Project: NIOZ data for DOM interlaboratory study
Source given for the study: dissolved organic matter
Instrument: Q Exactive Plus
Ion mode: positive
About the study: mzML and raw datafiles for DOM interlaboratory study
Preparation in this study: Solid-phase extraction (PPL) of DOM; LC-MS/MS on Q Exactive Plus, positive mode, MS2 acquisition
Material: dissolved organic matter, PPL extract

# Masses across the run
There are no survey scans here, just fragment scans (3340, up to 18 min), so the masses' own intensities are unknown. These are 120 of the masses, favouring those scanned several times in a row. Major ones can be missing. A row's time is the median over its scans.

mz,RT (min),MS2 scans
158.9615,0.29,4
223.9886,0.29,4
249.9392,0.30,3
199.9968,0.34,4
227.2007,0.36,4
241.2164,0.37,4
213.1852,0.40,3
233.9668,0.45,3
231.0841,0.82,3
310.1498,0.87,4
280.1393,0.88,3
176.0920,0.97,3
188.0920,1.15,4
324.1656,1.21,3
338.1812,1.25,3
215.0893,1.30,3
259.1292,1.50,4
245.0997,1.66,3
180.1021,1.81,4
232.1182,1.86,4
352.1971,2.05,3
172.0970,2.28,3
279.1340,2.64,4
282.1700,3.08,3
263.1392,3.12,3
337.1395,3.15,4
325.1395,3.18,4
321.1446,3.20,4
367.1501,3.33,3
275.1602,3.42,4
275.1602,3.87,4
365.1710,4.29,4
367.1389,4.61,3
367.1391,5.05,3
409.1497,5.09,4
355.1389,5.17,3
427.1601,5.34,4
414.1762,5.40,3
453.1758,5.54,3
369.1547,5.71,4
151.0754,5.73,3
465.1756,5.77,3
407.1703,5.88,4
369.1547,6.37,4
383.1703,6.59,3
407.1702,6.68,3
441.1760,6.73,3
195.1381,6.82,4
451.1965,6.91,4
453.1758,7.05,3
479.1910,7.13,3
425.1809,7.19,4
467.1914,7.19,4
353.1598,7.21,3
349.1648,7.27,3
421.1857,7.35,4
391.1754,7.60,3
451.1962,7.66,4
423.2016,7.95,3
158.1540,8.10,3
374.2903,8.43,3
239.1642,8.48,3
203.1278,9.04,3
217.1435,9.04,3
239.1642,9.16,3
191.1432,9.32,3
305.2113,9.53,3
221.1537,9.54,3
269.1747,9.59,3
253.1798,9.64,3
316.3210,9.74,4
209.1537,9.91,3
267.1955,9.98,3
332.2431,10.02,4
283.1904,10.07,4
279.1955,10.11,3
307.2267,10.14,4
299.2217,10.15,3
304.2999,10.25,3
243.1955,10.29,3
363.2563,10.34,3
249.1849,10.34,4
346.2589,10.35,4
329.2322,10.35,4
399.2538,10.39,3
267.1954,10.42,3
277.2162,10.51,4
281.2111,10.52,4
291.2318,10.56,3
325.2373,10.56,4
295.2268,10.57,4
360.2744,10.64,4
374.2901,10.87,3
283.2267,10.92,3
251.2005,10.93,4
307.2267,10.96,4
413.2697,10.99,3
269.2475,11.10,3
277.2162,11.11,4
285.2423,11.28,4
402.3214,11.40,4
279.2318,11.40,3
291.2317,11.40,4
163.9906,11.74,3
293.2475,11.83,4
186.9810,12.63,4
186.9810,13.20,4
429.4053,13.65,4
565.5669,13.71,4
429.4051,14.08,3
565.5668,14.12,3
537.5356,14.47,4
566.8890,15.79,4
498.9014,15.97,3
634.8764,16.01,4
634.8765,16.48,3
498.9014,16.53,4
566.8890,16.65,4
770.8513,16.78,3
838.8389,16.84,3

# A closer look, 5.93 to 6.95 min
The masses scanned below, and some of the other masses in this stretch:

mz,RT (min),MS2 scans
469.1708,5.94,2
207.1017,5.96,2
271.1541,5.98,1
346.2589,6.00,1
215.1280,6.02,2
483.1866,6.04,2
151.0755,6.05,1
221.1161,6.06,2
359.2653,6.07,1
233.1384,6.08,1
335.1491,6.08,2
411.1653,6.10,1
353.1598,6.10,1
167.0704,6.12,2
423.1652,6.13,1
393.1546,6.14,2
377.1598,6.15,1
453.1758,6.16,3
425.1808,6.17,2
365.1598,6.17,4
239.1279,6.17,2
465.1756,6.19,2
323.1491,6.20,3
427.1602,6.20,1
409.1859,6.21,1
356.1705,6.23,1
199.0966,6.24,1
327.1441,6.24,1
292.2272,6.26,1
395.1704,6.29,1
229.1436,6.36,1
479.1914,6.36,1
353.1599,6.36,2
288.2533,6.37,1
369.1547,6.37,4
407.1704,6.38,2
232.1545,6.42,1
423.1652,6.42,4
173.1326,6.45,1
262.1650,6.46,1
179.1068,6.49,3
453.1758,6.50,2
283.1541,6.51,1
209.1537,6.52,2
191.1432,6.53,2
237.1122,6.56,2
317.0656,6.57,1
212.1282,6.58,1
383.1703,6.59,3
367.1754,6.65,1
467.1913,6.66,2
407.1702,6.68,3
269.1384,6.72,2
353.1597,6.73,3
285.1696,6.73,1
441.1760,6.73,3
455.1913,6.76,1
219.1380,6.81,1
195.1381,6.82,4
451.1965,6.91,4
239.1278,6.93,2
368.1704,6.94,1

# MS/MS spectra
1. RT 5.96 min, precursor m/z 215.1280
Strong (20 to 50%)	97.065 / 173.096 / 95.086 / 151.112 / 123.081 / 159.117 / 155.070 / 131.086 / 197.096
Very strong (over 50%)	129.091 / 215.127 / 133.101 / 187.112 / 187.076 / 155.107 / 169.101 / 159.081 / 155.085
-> Ion formula probably C11H19O4+.
Peaks:
215.127 precursor
155.107 C9H15O2+ loss of C2H4O2
155.070 C8H11O3+ loss of C3H8O
151.112 C10H15O+ loss of CH2O2 + H2O
133.101 C10H13+
131.086 C10H11+
129.091 C7H13O2+ loss of C4H6O2
123.081 C8H11O+ loss of C3H8O3
97.065 C6H9O+ loss of C5H10O3
95.086 C7H11+ loss of C4H8O4

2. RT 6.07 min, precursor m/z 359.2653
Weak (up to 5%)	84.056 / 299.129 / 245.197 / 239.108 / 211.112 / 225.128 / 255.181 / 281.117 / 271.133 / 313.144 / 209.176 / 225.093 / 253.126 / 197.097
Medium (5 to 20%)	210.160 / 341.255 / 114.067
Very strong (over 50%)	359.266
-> Candidate ion formulas, none certain: C17H35N4O4+, score 0.71. Top candidate: [M+H]+ of C17H34N4O4. If C17H35N4O4+: peaks explained: 341.255 C17H33N4O3+, 255.181 C12H23N4O2+, 245.197 C11H25N4O2+, 210.160 C11H20N3O+, 209.176 C11H21N4+, 197.097 C14H13O+, 114.067 C4H8N3O+, 84.056 C3H6N3+. Precursor loses H2O to 341.255.

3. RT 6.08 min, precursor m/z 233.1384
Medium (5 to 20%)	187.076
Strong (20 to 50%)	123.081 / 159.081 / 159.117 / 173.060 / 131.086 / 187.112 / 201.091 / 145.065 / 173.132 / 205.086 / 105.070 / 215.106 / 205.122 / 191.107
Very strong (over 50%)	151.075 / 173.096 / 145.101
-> C11H21O5+; most likely C11H20O5 as [M+H]+. No structure assigned.

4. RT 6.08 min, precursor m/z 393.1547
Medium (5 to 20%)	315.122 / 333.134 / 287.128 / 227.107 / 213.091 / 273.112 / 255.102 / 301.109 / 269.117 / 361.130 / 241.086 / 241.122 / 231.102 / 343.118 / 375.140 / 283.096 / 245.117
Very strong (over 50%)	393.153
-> Composition C20H25O8+; not identified further.
Peaks:
393.153 precursor
361.130 C19H21O7+ loss of CH4O
343.118 C19H19O6+
333.134 C18H21O6+ loss of C2H4O2
301.109 C17H17O5+ loss of C3H8O3
287.128 C17H19O4+ loss of C3H6O4
273.112 C16H17O4+ loss of C4H8O4
269.117 C17H17O3+ loss of C3H8O5
255.102 C16H15O3+ loss of C4H10O5
241.086 C15H13O3+ loss of C5H12O5
231.102 C14H15O3+ loss of C6H10O5
227.107 C15H15O2+ loss of C5H10O6
213.091 C14H13O2+ loss of C6H12O6

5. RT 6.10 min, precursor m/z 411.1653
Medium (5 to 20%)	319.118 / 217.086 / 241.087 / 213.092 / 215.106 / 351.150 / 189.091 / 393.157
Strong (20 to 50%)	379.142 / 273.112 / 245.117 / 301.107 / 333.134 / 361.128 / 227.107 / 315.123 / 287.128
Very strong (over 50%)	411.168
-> C20H27O9+; most likely C20H26O9 as [M+H]+. No structure assigned.
Peaks:
411.168 precursor
361.128 C19H21O7+
333.134 C18H21O6+ loss of C2H6O3
319.118 C17H19O6+ loss of C3H8O3
315.123 C18H19O5+
287.128 C17H19O4+ loss of C3H8O5
245.117 C15H17O3+ loss of C5H10O6
227.107 C15H15O2+ loss of C5H12O7
217.086 C13H13O3+ loss of C7H14O6
213.092 C14H13O2+ loss of C6H14O7
189.091 C12H13O2+

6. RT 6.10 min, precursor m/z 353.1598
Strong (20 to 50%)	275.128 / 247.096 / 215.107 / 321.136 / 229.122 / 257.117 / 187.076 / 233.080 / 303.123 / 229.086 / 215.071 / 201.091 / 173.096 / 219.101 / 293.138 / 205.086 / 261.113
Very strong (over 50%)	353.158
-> C18H25O7+; most likely C18H24O7 as [M+H]+. No structure assigned.
Peaks:
353.158 precursor
303.123 C17H19O5+
293.138 C16H21O5+ loss of C2H4O2
275.128 C16H19O4+ loss of C2H6O3
261.113 C15H17O4+ loss of C3H8O3
257.117 C16H17O3+
215.107 C14H15O2+ loss of C4H10O5
205.086 C12H13O3+ loss of C6H12O4
201.091 C13H13O2+ loss of C5H12O5
187.076 C12H11O2+ loss of C6H14O5
173.096 C12H13O+ loss of C6H12O6

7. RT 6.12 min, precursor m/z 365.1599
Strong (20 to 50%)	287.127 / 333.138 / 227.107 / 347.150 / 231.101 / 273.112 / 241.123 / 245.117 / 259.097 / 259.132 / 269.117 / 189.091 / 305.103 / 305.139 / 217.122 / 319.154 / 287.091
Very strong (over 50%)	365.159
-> C19H25O7+; most likely C19H24O7 as [M+H]+. No structure assigned.
Peaks:
365.159 precursor
347.150 C19H23O6+ loss of H2O
305.139 C17H21O5+ loss of C2H4O2
305.103 C16H17O6+ loss of C3H8O
287.091 C16H15O5+
273.112 C16H17O4+ loss of C3H8O3
269.117 C17H17O3+
259.097 C15H15O4+ loss of C4H10O3
245.117 C15H17O3+ loss of C4H8O4
241.123 C16H17O2+ loss of C3H8O5
231.101 C14H15O3+ loss of C5H10O4
227.107 C15H15O2+ loss of C4H10O5
189.091 C12H13O2+ loss of C7H12O5

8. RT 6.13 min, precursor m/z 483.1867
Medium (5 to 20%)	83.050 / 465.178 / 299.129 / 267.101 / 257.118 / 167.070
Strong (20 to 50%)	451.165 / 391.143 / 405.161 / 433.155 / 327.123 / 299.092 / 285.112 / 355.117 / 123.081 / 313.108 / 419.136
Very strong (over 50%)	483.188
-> Ion formula probably C23H31O11+. Another ion of the same compound would help confirm this.
Peaks:
483.188 precursor
465.178 C23H29O10+ loss of H2O
419.136 C21H23O9+
299.129 C18H19O4+ loss of C5H12O7
257.118 C16H17O3+
167.070 C9H11O3+
123.081 C8H11O+
83.050 C5H7O+

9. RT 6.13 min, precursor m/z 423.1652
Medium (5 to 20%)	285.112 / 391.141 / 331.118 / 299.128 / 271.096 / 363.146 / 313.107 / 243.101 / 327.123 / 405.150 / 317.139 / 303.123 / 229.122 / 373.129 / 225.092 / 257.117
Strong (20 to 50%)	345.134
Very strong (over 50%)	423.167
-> C21H27O9+; most likely C21H26O9 as [M+H]+. No structure assigned.
Peaks:
423.167 precursor
391.141 C20H23O8+ loss of CH4O
373.129 C20H21O7+
345.134 C19H21O6+ loss of C2H6O3
331.118 C18H19O6+ loss of C3H8O3
327.123 C19H19O5+
317.139 C18H21O5+ loss of C3H6O4
303.123 C17H19O5+ loss of C4H8O4
299.128 C18H19O4+ loss of C3H8O5
285.112 C17H17O4+ loss of C4H10O5
271.096 C16H15O4+ loss of C5H12O5
225.092 C15H13O2+ loss of C6H14O7

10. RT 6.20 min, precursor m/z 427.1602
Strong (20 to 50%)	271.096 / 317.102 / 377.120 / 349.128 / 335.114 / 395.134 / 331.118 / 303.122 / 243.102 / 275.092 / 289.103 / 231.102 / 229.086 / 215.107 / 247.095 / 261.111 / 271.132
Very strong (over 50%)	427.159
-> C20H27O10+; most likely C20H26O10 as [M+H]+. No structure assigned.
Peaks:
427.159 precursor
395.134 C19H23O9+ loss of CH4O
349.128 C18H21O7+ loss of C2H6O3
335.114 C17H19O7+ loss of C3H8O3
331.118 C18H19O6+
317.102 C17H17O6+
275.092 C15H15O5+ loss of C5H12O5
243.102 C15H15O3+ loss of C5H12O7
231.102 C14H15O3+ loss of C6H12O7
229.086 C14H13O3+ loss of C6H14O7
215.107 C14H15O2+

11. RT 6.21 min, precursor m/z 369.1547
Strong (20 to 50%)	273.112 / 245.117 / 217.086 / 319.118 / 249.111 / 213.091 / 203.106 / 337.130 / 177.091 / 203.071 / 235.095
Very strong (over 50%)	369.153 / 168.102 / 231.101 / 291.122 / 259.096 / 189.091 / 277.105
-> C18H25O8+; most likely C18H24O8 as [M+H]+. No structure assigned.
Peaks:
369.153 precursor
337.130 C17H21O7+ loss of CH4O
319.118 C17H19O6+
273.112 C16H17O4+
259.096 C15H15O4+
245.117 C15H17O3+ loss of C3H8O5
231.101 C14H15O3+ loss of C4H10O5
217.086 C13H13O3+ loss of C5H12O5
203.071 C12H11O3+ loss of C6H14O5
189.091 C12H13O2+ loss of C6H12O6
177.091 C11H13O2+ loss of C7H12O6

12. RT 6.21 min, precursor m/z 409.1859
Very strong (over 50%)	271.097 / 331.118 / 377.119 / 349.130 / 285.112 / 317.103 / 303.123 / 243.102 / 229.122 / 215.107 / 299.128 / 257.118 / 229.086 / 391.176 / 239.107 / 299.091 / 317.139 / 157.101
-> C21H29O8+; most likely C21H28O8 as [M+H]+. No structure assigned.
Peaks:
391.176 C21H27O7+ loss of H2O
349.130 C18H21O7+ loss of C3H8O
331.118 C18H19O6+
317.139 C18H21O5+ loss of C3H8O3
303.123 C17H19O5+ loss of C4H10O3
299.128 C18H19O4+
257.118 C16H17O3+ loss of C5H12O5
243.102 C15H15O3+ loss of C6H14O5
229.086 C14H13O3+ loss of C7H16O5
215.107 C14H15O2+ loss of C7H14O6
157.101 C12H13+

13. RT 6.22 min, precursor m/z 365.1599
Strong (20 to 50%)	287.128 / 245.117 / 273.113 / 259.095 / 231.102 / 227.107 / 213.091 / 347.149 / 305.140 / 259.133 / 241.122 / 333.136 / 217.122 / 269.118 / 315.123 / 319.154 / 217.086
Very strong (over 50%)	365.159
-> C19H25O7+; most likely C19H24O7 as [M+H]+. No structure assigned.
Peaks:
365.159 precursor
347.149 C19H23O6+ loss of H2O
319.154 C18H23O5+ loss of CH2O2
315.123 C18H19O5+
287.128 C17H19O4+ loss of C2H6O3
273.113 C16H17O4+ loss of C3H8O3
269.118 C17H17O3+
259.133 C16H19O3+ loss of C3H6O4
245.117 C15H17O3+ loss of C4H8O4
241.122 C16H17O2+ loss of C3H8O5
231.102 C14H15O3+ loss of C5H10O4
227.107 C15H15O2+ loss of C4H10O5
217.086 C13H13O3+ loss of C6H12O4
213.091 C14H13O2+ loss of C5H12O5

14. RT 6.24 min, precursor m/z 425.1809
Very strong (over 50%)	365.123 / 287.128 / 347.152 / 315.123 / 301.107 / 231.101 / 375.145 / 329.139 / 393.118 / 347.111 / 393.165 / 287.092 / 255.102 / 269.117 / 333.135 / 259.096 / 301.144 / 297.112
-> Composition C21H29O9+; not identified further.
Peaks:
375.145 C20H23O7+
333.135 C18H21O6+ loss of C3H8O3
329.139 C19H21O5+
315.123 C18H19O5+
301.144 C18H21O4+ loss of C3H8O5
287.128 C17H19O4+ loss of C4H10O5
259.096 C15H15O4+ loss of C6H14O5

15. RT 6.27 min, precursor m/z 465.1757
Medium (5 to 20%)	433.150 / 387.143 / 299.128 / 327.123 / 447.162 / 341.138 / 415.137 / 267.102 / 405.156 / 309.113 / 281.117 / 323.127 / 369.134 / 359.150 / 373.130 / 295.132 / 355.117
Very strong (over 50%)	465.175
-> C23H29O10+; most likely C23H28O10 as [M+H]+. No structure assigned.
Peaks:
465.175 precursor
433.150 C22H25O9+ loss of CH4O
405.156 C21H25O8+ loss of C2H4O2
373.130 C20H21O7+ loss of C3H8O3
369.134 C21H21O6+
359.150 C20H23O6+ loss of C3H6O4
341.138 C20H21O5+ loss of C3H8O5
327.123 C19H19O5+ loss of C4H10O5
299.128 C18H19O4+ loss of C5H10O6
281.117 C18H17O3+ loss of C5H12O7
267.102 C17H15O3+ loss of C6H14O7

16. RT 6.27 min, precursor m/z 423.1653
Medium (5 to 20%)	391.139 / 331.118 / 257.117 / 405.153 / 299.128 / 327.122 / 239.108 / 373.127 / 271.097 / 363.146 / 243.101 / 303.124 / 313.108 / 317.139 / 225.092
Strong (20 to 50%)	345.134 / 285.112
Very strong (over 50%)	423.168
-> C21H27O9+; most likely C21H26O9 as [M+H]+. No structure assigned.
Peaks:
423.168 precursor
391.139 C20H23O8+ loss of CH4O
345.134 C19H21O6+ loss of C2H6O3
331.118 C18H19O6+ loss of C3H8O3
317.139 C18H21O5+ loss of C3H6O4
313.108 C18H17O5+
303.124 C17H19O5+ loss of C4H8O4
299.128 C18H19O4+ loss of C3H8O5
285.112 C17H17O4+ loss of C4H10O5
271.097 C16H15O4+ loss of C5H12O5
243.101 C15H15O3+ loss of C6H12O6
239.108 C16H15O2+ loss of C5H12O7
225.092 C15H13O2+ loss of C6H14O7

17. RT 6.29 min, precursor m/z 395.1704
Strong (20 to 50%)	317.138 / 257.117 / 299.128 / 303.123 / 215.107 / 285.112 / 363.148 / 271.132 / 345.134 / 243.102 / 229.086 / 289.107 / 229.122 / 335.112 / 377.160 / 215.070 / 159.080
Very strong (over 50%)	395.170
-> C20H27O8+; most likely C20H26O8 as [M+H]+. No structure assigned.
Peaks:
395.170 precursor
377.160 C20H25O7+ loss of H2O
345.134 C19H21O6+
303.123 C17H19O5+ loss of C3H8O3
289.107 C16H17O5+ loss of C4H10O3
285.112 C17H17O4+
257.117 C16H17O3+ loss of C4H10O5
243.102 C15H15O3+ loss of C5H12O5
229.122 C15H17O2+ loss of C5H10O6
229.086 C14H13O3+ loss of C6H14O5
215.107 C14H15O2+ loss of C6H12O6
215.070 C13H11O3+ loss of C7H16O5
159.080 C11H11O+

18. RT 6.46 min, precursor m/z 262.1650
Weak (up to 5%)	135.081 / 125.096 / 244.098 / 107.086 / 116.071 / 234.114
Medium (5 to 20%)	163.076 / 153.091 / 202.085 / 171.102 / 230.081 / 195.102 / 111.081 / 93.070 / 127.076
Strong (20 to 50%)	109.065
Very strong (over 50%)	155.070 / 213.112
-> C12H24NO5+; most likely C12H20O5 as [M+NH4]+. No structure assigned.
Peaks:
213.112 C11H17O4+
195.102 C11H15O3+
171.102 C9H15O3+ loss of C3H9NO2
163.076 C10H11O2+
153.091 C9H13O2+
135.081 C9H11O+
127.076 C7H11O2+ loss of C5H13NO3
111.081 C7H11O+ loss of C5H13NO4
109.065 C7H9O+
93.070 C7H9+

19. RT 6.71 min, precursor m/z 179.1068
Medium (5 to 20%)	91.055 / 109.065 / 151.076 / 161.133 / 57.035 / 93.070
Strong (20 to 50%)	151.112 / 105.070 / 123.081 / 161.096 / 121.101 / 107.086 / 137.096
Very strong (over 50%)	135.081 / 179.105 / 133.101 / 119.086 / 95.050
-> C11H14O2, [M+H]+: C=CCc1cc(OC)c(O)cc1C or an isomer (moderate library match).
Peaks:
179.105 precursor
161.096 C11H13O+ loss of H2O
151.112 C10H15O+ loss of CO
137.096 C9H13O+ loss of C2H2O
135.081 C9H11O+ loss of C2H4O
133.101 C10H13+ loss of CH2O2
123.081 C8H11O+ loss of C3H4O
121.101 C9H13+ loss of C2H2O2
119.086 C9H11+ loss of C2H4O2
107.086 C8H11+ loss of C3H4O2
105.070 C8H9+ loss of C3H6O2
95.050 C6H7O+ loss of C5H8O
93.070 C7H9+ loss of C4H6O2
91.055 C7H7+ loss of C4H8O2

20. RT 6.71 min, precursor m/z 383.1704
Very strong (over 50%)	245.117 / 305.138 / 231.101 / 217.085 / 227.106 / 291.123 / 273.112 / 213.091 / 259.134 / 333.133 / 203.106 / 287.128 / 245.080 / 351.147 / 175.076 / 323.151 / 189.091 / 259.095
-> C19H27O8+; most likely C19H26O8 as [M+H]+. No structure assigned.
Peaks:
291.123 C16H19O5+ loss of C3H8O3
287.128 C17H19O4+
273.112 C16H17O4+
259.134 C16H19O3+ loss of C3H8O5
245.117 C15H17O3+ loss of C4H10O5
203.106 C13H15O2+ loss of C6H12O6
189.091 C12H13O2+ loss of C7H14O6
175.076 C11H11O2+

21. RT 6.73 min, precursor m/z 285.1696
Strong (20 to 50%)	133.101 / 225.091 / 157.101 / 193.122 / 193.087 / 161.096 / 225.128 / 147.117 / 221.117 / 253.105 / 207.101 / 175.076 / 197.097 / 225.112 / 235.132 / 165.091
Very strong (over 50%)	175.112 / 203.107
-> C15H25O5+; most likely C15H24O5 as [M+H]+. No structure assigned.
Peaks:
203.107 C13H15O2+
197.097 C14H13O+
193.122 C12H17O2+ loss of C3H8O3
175.112 C12H15O+
165.091 C10H13O2+ loss of C5H12O3
157.101 C12H13+
147.117 C11H15+ loss of C4H10O5
133.101 C10H13+ loss of C5H12O5

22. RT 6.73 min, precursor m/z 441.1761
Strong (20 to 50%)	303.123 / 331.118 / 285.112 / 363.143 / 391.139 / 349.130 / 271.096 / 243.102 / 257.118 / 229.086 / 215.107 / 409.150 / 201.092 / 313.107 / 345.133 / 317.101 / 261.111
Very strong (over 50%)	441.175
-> C21H29O10+; most likely C21H28O10 as [M+H]+. No structure assigned.
Peaks:
441.175 precursor
409.150 C20H25O9+ loss of CH4O
391.139 C20H23O8+
349.130 C18H21O7+ loss of C3H8O3
345.133 C19H21O6+
331.118 C18H19O6+
313.107 C18H17O5+
303.123 C17H19O5+ loss of C4H10O5
257.118 C16H17O3+ loss of C5H12O7
243.102 C15H15O3+ loss of C6H14O7
229.086 C14H13O3+
215.107 C14H15O2+
201.092 C13H13O2+

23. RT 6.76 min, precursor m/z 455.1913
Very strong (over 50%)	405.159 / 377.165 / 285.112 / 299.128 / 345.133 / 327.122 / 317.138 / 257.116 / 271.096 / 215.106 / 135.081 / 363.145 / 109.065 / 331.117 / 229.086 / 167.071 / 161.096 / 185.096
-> Ion formula probably C22H31O10+.
Peaks:
363.145 C19H23O7+ loss of C3H8O3
229.086 C14H13O3+
215.106 C14H15O2+
185.096 C13H13O+
167.071 C9H11O3+
161.096 C11H13O+
135.081 C9H11O+
109.065 C7H9O+

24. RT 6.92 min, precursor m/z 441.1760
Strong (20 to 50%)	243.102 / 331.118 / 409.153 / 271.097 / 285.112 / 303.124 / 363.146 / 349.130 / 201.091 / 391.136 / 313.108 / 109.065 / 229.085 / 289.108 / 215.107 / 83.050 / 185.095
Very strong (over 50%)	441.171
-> C21H29O10+; most likely C21H28O10 as [M+H]+. No structure assigned.
Peaks:
349.130 C18H21O7+ loss of C3H8O3
331.118 C18H19O6+
313.108 C18H17O5+
303.124 C17H19O5+ loss of C4H10O5
289.108 C16H17O5+ loss of C5H12O5
243.102 C15H15O3+ loss of C6H14O7
215.107 C14H15O2+
201.091 C13H13O2+
109.065 C7H9O+
83.050 C5H7O+

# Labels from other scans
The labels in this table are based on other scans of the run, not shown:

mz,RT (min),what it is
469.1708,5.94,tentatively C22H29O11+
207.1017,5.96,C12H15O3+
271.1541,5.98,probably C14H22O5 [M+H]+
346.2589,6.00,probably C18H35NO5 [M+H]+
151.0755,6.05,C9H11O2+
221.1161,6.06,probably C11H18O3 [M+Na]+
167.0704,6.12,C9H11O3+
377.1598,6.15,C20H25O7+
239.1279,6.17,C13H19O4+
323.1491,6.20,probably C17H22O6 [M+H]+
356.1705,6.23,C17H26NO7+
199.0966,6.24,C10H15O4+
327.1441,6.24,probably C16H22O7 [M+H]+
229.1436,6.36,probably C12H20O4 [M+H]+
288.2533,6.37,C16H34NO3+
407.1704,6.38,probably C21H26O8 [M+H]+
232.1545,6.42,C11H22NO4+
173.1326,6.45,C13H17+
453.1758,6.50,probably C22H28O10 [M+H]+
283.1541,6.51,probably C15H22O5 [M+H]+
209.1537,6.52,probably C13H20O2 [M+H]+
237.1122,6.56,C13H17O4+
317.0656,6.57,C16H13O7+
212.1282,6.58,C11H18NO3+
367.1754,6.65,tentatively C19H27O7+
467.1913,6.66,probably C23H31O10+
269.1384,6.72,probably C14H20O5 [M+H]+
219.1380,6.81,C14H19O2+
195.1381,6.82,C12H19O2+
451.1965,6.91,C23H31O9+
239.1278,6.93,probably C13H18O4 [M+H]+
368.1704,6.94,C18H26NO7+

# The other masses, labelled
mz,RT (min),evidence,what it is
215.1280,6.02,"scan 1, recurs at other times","tentatively C11H19O4+ (perhaps background, or a peak's tail)"
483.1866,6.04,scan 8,tentatively C23H31O11+
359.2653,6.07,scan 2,no label
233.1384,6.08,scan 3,probably C11H20O5 [M+H]+
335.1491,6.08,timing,probably [M+H-H2O]+ of the molecule that gives 353.1598 (C18H24O7)
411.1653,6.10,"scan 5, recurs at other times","probably C20H26O9 [M+H]+ (perhaps background, or a peak's tail)"
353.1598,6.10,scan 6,probably C18H24O7 [M+H]+
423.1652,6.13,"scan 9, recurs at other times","probably C21H26O9 [M+H]+ (perhaps background, or a peak's tail)"
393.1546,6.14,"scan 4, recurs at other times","C20H25O8+ (perhaps background, or a peak's tail)"
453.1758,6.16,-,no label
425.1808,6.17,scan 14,C21H29O9+
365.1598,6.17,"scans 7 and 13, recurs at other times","probably C19H24O7 [M+H]+ (perhaps background, or a peak's tail)"
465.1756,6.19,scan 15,probably C23H28O10 [M+H]+
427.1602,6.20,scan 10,probably C20H26O10 [M+H]+
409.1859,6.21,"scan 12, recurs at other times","probably C21H28O8 [M+H]+ (perhaps background, or a peak's tail)"
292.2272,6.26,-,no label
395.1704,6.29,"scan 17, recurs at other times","probably C20H26O8 [M+H]+ (perhaps background, or a peak's tail)"
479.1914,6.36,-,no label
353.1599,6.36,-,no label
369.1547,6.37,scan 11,probably C18H24O8 [M+H]+
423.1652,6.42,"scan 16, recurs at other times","probably C21H26O9 [M+H]+ (perhaps background, or a peak's tail)"
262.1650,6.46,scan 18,probably C12H20O5 [M+NH4]+
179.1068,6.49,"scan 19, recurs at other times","tentatively C=CCc1cc(OC)c(O)cc1C or an isomer, C11H14O2 [M+H]+ (perhaps background, or a peak's tail)"
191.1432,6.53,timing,probably [M+H-H2O]+ of the molecule that gives 209.1537 (C13H20O2)
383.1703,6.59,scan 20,probably C19H26O8 [M+H]+
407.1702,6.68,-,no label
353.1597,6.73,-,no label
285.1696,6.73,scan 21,probably C15H24O5 [M+H]+
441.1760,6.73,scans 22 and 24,probably C21H28O10 [M+H]+
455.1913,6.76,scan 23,tentatively C22H31O10+

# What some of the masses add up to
- At 6.10 min, 2 masses probably come from one molecule, C18H24O7: 353.1598 [M+H]+ and 335.1491 [M+H-H2O]+.
- At 6.52 min, 2 masses probably come from one molecule, C13H20O2: 209.1537 [M+H]+ and 191.1432 [M+H-H2O]+.